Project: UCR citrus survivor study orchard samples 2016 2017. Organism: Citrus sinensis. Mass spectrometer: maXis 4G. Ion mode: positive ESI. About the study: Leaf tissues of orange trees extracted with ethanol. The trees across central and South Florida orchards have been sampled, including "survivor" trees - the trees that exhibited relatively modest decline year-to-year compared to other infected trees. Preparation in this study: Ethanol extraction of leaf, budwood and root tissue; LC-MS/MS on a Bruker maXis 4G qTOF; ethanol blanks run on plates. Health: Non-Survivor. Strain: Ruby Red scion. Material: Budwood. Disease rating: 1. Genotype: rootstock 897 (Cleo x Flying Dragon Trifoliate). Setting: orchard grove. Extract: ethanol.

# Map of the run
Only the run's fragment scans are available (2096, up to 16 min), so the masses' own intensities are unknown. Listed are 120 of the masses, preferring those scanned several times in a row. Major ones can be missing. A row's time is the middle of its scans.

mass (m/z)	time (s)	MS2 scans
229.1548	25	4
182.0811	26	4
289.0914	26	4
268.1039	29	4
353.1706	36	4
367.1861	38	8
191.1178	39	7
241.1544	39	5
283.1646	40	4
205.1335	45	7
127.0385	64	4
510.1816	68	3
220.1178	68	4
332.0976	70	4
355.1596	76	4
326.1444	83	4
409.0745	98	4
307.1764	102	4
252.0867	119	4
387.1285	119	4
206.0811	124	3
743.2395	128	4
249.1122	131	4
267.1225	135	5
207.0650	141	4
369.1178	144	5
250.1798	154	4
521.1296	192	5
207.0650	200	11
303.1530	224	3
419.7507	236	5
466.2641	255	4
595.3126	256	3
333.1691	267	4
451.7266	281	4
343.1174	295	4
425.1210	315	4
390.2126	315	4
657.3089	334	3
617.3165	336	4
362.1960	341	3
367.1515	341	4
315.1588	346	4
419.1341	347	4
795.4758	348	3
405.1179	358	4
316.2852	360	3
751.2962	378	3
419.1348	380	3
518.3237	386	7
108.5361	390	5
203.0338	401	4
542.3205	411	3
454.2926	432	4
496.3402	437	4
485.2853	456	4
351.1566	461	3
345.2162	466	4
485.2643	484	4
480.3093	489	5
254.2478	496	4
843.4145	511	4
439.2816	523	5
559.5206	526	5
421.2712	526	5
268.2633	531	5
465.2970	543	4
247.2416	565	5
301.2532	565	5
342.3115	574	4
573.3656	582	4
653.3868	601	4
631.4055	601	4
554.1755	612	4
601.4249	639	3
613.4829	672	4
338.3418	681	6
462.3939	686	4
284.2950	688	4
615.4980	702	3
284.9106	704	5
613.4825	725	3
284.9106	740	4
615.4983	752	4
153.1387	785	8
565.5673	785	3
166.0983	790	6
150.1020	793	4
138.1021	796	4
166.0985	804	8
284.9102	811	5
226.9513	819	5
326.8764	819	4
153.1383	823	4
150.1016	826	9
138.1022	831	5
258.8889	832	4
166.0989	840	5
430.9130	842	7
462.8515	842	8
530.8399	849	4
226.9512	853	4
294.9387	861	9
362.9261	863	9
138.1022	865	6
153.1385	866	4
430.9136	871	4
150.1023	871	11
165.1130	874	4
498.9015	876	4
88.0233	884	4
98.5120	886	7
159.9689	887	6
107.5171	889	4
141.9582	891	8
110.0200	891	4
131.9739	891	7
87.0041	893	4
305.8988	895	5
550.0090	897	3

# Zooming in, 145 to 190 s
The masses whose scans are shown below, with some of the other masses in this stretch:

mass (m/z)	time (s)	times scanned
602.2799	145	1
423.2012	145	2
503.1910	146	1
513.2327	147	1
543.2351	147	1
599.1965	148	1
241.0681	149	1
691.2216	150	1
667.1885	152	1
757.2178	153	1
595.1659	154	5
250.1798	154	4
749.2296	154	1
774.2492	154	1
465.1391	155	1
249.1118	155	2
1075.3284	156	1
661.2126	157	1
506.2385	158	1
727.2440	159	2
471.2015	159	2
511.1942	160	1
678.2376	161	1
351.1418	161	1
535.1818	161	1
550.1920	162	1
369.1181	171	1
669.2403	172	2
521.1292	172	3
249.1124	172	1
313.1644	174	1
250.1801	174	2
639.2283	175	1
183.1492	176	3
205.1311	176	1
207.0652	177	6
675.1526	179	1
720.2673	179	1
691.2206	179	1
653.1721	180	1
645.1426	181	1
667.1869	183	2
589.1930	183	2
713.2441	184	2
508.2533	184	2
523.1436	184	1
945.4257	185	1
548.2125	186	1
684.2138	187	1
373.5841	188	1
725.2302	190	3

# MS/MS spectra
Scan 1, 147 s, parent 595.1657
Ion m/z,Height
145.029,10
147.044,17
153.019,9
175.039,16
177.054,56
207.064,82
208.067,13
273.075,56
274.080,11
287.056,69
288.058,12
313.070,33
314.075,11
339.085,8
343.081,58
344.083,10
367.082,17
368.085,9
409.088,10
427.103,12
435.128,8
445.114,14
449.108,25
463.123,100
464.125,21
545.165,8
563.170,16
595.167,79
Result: The ion is C27H31O15+.
Peak formulas, by exact mass: 595.167 precursor | 463.123 C22H23O11+ | 449.108 C21H21O11+ | 435.128 C21H23O10+ | 427.103 C22H19O9+ | 367.082 C20H15O7+ | 343.081 C18H15O7+ | 339.085 C19H15O6+ | 313.070 C17H13O6+ | 273.075 C15H13O5+ | 177.054 C10H9O3+ | 175.039 C10H7O3+ | 153.019 C7H5O4+ | 147.044 C9H7O2+ | 145.029 C9H5O2+

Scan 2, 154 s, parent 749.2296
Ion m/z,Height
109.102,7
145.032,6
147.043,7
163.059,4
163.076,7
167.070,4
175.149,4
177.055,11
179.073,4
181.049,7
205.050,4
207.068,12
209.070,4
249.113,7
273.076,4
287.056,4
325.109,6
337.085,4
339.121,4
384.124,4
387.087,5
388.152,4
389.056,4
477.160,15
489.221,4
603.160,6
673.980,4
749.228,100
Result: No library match. Tentative formulas, best first: C36H37N4O14+ 0.08.

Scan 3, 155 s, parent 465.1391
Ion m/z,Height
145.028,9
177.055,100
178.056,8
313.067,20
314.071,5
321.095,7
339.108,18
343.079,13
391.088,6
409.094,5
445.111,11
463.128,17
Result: C22H25O11+; most likely C22H24O11 as [M+H]+. No structure assigned. This scan alone may not settle the call.
Peak formulas, by exact mass: 339.108 C16H19O8+ | 177.055 C10H9O3+ | 145.028 C9H5O2+

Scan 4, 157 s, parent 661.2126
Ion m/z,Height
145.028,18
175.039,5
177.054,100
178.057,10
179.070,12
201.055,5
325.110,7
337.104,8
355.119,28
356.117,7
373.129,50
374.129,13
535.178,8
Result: The ion is C32H37O15+.
Peak formulas, by exact mass: 373.129 C20H21O7+ | 201.055 C12H9O3+ | 179.070 C10H11O3+ | 177.054 C10H9O3+ | 175.039 C10H7O3+ | 145.028 C9H5O2+

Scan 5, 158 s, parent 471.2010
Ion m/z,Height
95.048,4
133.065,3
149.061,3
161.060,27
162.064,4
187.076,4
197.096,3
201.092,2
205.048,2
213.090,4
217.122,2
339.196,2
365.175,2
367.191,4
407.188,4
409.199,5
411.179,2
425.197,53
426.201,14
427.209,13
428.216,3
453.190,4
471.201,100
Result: The ion is C26H31O8+.
Peak formulas, by exact mass: 471.201 precursor | 453.190 C26H29O7+ (H2O lost) | 425.197 C25H29O6+ (CH2O2 lost) | 411.179 C24H27O6+ (C2H4O2 lost) | 367.191 C23H27O4+ | 365.175 C23H25O4+ | 217.122 C14H17O2+ | 197.096 C14H13O+ | 187.076 C12H11O2+ | 161.060 C10H9O2+ | 149.061 C9H9O2+ | 133.065 C9H9O+

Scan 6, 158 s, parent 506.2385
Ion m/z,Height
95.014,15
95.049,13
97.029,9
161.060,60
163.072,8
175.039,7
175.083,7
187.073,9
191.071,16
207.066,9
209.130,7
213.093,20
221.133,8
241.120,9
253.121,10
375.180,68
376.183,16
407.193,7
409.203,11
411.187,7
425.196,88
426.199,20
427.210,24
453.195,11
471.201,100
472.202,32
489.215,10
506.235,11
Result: C26H36NO9+; most likely C26H32O9 as [M+NH4]+. No structure assigned.
Peak formulas, by exact mass: 506.235 precursor | 471.201 C26H31O8+ (H2O + NH3 lost) | 427.210 C25H31O6+ (CH5NO3 lost) | 425.196 C25H29O6+ | 375.180 C21H27O6+ | 253.121 C17H17O2+ | 221.133 C17H17+ | 191.071 C11H11O3+ | 175.039 C10H7O3+ | 161.060 C10H9O2+ | 97.029 C5H5O2+ | 95.049 C6H7O+ | 95.014 C5H3O2+
Candidates for C26H32O9 [M+NH4]+, with the chance of each: Limonoate A-ring-lactone, CC1(C)OC2CC(=O)OCC23C1CC(=O)C1(C)C3CCC(C)(C(O)c2ccoc2)C12OC2C(=O)O (7%) | CC1(C)OC(=O)CC(O)C2(C)C1CC(=O)C1(C)C2C(O)CC2(C)C(c3ccoc3)OC(=O)C3OC321 (4%) | other (89%)

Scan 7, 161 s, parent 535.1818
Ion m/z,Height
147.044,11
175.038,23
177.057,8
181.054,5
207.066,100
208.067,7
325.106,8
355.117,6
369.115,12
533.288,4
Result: Ion formula probably C26H31O12+.
Peak formulas, by exact mass: 355.117 C20H19O6+ | 325.106 C19H17O5+ | 207.066 C11H11O4+ | 175.038 C10H7O3+ | 147.044 C9H7O2+

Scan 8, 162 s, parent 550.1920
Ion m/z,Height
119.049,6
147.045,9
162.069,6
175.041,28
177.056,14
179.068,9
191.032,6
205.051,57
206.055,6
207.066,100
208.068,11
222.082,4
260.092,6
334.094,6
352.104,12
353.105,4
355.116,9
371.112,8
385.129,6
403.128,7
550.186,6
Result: C26H32NO12+; most likely C26H31NO12 as [M+H]+. No structure assigned.
Peak formulas, by exact mass: 550.186 precursor | 385.129 C21H21O7+ | 371.112 C20H19O7+ | 260.092 C14H14NO4+ | 207.066 C11H11O4+ | 177.056 C13H7N+• | 119.049 C8H7O+
Candidates for C26H31NO12 [M+H]+, with the chance of each: COc1cc(C(O)C(CO)Oc2c(OC)cc(C=CC(=O)NC(CCC(=O)O)C(=O)O)cc2OC)ccc1O (in silico) (15%) | other (85%)

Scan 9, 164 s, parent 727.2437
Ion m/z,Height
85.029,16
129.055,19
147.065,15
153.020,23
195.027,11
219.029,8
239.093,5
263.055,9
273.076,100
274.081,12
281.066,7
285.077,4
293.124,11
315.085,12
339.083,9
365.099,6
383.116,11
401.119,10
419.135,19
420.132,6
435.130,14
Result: C33H43O18+; most likely C33H42O18 as [M+H]+. No structure assigned.
Peak formulas, by exact mass: 293.124 C12H21O8+ | 273.076 C15H13O5+ | 263.055 C13H11O6+ | 219.029 C11H7O5+ | 147.065 C6H11O4+ | 129.055 C6H9O3+ | 85.029 C4H5O2+
Candidates for C33H42O18 [M+H]+, with the chance of each: Naringin 6''-rhamnoside, CC1OC(OCC2OC(Oc3cc(O)c4c(c3)OC(c3ccc(O)cc3)CC4=O)C(OC3OC(C)C(O)C(O)C3O)C(O)C2O)C(O)C(O)C1O (16%) | CC1OC(OC2C(OC3C(Oc4cc(O)c5c(c4)OC(c4ccc(O)cc4)CC5=O)OC(CO)C(O)C3O)OC(C)C(O)C2O)C(O)C(O)C1O (in silico) (4%) | other (80%)

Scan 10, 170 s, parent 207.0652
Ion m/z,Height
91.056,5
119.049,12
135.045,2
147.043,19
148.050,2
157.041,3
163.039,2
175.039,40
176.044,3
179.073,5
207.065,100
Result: The ion is C11H11O4+. Likely class: Cinnamic acids and derivatives. Possibly formed in the source.
Peak formulas, by exact mass: 207.065 precursor | 175.039 C10H7O3+ (CH4O lost) | 163.039 C9H7O3+ (C2H4O lost) | 147.043 C9H7O2+ (C2H4O2 lost) | 135.045 C8H7O2+ (C3H4O2 lost) | 119.049 C8H7O+ (C3H4O3 lost)

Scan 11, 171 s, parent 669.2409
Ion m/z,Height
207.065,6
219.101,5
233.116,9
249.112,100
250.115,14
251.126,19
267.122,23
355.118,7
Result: The ion is C31H41O16+. Likely class: Lignan glycosides.
Peak formulas, by exact mass: 355.118 C20H19O6+ | 267.122 C14H19O5+ | 249.112 C14H17O4+ | 219.101 C13H15O3+ | 207.065 C11H11O4+

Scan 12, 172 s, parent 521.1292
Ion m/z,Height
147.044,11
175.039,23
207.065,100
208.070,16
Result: The ion is C24H25O13+.
Peak formulas, by exact mass: 207.065 C11H11O4+ | 175.039 C10H7O3+ | 147.044 C9H7O2+

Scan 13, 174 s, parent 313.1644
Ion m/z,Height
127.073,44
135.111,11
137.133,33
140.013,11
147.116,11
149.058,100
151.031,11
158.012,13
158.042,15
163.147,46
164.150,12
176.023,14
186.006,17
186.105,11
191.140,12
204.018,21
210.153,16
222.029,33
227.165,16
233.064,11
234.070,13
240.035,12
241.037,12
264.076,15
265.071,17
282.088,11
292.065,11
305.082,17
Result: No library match. Formula: undetermined. Mass differences fit C3H2O3 to 227.165, C6H8O6 to 137.133.

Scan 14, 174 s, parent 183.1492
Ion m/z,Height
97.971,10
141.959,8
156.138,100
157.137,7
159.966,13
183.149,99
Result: C10H19N2O+; most likely C10H18N2O as [M+H]+. No structure assigned.
Peak formulas, by exact mass: 183.149 precursor | 156.138 C9H18NO+ (HCN lost)

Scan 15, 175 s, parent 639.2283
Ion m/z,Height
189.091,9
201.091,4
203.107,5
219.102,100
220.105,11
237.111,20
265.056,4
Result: Ion formula probably C30H39O15+.
Peak formulas, by exact mass: 265.056 C9H13O9+ | 237.111 C13H17O4+ | 219.102 C13H15O3+ | 203.107 C13H15O2+ | 201.091 C13H13O2+ | 189.091 C12H13O2+

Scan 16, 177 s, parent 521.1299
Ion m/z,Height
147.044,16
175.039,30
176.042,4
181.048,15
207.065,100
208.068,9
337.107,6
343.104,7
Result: The ion is C24H25O13+.
Peak formulas, by exact mass: 337.107 C20H17O5+ | 207.065 C11H11O4+ | 181.048 C9H9O4+ | 175.039 C10H7O3+ | 147.044 C9H7O2+

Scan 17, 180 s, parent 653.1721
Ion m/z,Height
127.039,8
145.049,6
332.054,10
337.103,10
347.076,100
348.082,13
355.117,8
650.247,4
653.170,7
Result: C29H33O17+; most likely C29H32O17 as [M+H]+. No structure assigned.
Peak formulas, by exact mass: 653.170 precursor | 355.117 C20H19O6+ | 347.076 C17H15O8+ | 145.049 C6H9O4+ | 127.039 C6H7O3+
Candidates for C29H32O17 [M+H]+, with the chance of each: COc1cc(-c2oc3c(OC)c(O)cc(O)c3c(=O)c2OC2OC(COC(=O)CC(C)(O)CC(=O)O)C(O)C(O)C2O)ccc1O (29%) | COc1cc(-c2oc3cc(O)c(OC)c(O)c3c(=O)c2OC2OC(COC(=O)CC(C)(O)CC(=O)O)C(O)C(O)C2O)ccc1O (in silico) (7%) | other (64%)

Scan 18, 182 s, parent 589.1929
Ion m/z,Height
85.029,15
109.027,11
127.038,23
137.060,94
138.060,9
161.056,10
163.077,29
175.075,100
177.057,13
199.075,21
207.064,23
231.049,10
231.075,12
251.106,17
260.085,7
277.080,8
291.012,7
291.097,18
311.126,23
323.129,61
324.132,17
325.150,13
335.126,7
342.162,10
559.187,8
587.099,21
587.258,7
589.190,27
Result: Ion formula probably C29H33O13+.
Peak formulas, by exact mass: 589.190 precursor | 342.162 C24H22O2+• | 325.150 C13H25O9+ | 291.012 C13H7O8+ | 251.106 C17H15O2+ | 231.049 C9H11O7+ | 207.064 C11H11O4+ | 199.075 C13H11O2+ | 175.075 C11H11O2+ | 137.060 C8H9O2+ | 127.038 C6H7O3+

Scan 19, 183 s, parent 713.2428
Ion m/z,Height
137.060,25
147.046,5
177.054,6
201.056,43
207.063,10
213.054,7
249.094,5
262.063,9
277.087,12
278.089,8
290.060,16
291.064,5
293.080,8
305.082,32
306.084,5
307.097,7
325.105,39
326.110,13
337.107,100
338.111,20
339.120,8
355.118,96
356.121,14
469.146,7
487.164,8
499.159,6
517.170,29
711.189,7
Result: Ion formula probably C36H41O15+.
Peak formulas, by exact mass: 517.170 C26H29O11+ | 499.159 C26H27O10+ | 487.164 C18H31O15+ | 355.118 C20H19O6+ | 337.107 C20H17O5+ | 307.097 C19H15O4+ | 293.080 C18H13O4+ | 213.054 C13H9O3+ | 177.054 C10H9O3+ | 137.060 C8H9O2+

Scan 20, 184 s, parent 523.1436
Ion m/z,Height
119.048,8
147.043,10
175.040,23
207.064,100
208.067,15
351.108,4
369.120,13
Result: C24H27O13+; most likely C24H26O13 as [M+H]+. No structure assigned.
Peak formulas, by exact mass: 207.064 C11H11O4+ | 175.040 C10H7O3+ | 147.043 C9H7O2+ | 119.048 C8H7O+

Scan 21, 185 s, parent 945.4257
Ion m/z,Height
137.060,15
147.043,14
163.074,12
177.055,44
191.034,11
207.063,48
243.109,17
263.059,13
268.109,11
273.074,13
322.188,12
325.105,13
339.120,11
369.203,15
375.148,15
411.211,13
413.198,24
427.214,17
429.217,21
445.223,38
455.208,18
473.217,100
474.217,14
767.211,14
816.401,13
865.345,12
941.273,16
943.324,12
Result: Ion formula probably C52H65O16+. This ion alone may not settle the call.

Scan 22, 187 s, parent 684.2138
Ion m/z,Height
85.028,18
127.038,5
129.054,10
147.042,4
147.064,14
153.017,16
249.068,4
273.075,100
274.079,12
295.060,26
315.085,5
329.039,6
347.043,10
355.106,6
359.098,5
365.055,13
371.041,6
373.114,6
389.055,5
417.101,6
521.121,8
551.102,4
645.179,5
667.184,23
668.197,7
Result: Tentatively 6''-O-Malonylnaringin, CC1OC(OC2C(Oc3cc(O)c4c(c3)OC(c3ccc(O)cc3)CC4=O)OC(COC(=O)CC(=O)O)C(O)C2O)C(O)C(O)C1O or a related isomer (C30H34O17, [M+NH4]+).
Peak formulas, by exact mass: 667.184 C30H35O17+ (NH3 lost) | 551.102 C24H23O15+ | 417.101 C17H21O12+ | 389.055 C11H17O15+ | 365.055 C9H17O15+ | 359.098 C15H19O10+ | 315.085 C17H15O6+ | 295.060 C17H11O5+ | 273.075 C15H13O5+ | 153.017 C7H5O4+ | 129.054 C6H9O3+ | 85.028 C4H5O2+

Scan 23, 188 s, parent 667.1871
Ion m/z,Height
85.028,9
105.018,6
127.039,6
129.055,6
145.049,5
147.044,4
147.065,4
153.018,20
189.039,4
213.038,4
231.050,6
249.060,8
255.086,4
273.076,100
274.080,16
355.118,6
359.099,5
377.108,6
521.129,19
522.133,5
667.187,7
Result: Appears at about the same time as scan 22, and the two masses fit one molecule, C30H34O17, as [M+NH4]+ there and [M+H]+ here. The ion is then C30H35O17+.
Peak formulas, by exact mass: 667.187 precursor | 521.129 C24H25O13+ | 377.108 C15H21O11+ | 355.118 C20H19O6+ | 273.076 C15H13O5+ | 255.086 C12H15O6+ | 249.060 C9H13O8+ | 231.050 C9H11O7+ | 189.039 C7H9O6+ | 153.018 C7H5O4+ | 147.065 C6H11O4+ | 147.044 C9H7O2+ | 145.049 C6H9O4+ | 129.055 C6H9O3+ | 127.039 C6H7O3+ | 105.018 C3H5O4+ | 85.028 C4H5O2+

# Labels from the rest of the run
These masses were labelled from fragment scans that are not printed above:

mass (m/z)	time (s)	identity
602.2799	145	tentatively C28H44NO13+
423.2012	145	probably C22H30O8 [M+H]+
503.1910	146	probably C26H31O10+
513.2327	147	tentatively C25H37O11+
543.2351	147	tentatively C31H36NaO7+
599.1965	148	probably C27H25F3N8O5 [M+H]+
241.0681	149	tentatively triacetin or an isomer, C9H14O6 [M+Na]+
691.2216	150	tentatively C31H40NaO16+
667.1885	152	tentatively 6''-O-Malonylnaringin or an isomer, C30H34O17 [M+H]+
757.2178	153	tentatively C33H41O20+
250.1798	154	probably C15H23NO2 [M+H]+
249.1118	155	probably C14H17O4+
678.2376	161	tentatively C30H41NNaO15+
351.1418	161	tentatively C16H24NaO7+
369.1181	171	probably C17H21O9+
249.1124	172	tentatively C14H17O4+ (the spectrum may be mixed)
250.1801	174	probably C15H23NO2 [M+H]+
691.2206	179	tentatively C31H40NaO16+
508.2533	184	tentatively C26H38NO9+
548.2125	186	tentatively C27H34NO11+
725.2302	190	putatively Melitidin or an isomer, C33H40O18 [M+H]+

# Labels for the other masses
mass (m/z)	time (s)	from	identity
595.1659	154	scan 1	C27H31O15+
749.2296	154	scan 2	unknown
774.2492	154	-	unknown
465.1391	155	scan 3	probably C22H24O11 [M+H]+
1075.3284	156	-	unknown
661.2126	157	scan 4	C32H37O15+
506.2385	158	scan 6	probably C26H32O9 [M+NH4]+
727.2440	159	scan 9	probably C33H42O18 [M+H]+
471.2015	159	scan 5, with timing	probably [M+H-H2O]+ of the molecule that gives 506.2385 (C26H32O9)
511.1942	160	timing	probably [M+Na]+ of the molecule that gives 506.2385 (C26H32O9)
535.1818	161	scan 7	tentatively C26H31O12+
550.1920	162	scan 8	probably C26H31NO12 [M+H]+
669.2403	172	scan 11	C31H41O16+
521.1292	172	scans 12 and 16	C24H25O13+
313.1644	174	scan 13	unknown
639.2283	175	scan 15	tentatively C30H39O15+
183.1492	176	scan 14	probably C10H18N2O [M+H]+
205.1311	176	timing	probably [M+Na]+ of the molecule that gives 183.1492 (C10H18N2O)
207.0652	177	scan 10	C11H11O4+
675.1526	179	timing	probably [M+Na]+ of the molecule that gives 653.1721 (C29H32O17)
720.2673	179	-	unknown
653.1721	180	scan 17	probably C29H32O17 [M+H]+
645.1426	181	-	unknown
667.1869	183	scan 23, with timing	probably [M+H]+ of the molecule that gives 684.2138 (tentatively 6''-O-Malonylnaringin or an isomer)
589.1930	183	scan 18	tentatively C29H33O13+
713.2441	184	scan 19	tentatively C36H41O15+
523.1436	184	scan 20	probably C24H26O13 [M+H]+
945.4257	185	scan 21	tentatively C52H65O16+
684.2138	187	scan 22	tentatively 6''-O-Malonylnaringin or an isomer, C30H34O17 [M+NH4]+
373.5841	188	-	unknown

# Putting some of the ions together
- At 158 s, 3 masses probably come from one molecule, C26H32O9: 506.2385 [M+NH4]+, 511.1942 [M+Na]+ and 471.2015 [M+H-H2O]+.
- At 176 s, 2 masses probably come from one molecule, C10H18N2O: 183.1492 [M+H]+ and 205.1311 [M+Na]+.
- At 180 s, 2 masses probably come from one molecule, C29H32O17: 653.1721 [M+H]+ and 675.1526 [M+Na]+.
- At 187 s, 2 masses probably come from one molecule, tentatively 6''-O-Malonylnaringin or an isomer (C30H34O17): 684.2138 [M+NH4]+ and 667.1869 [M+H]+.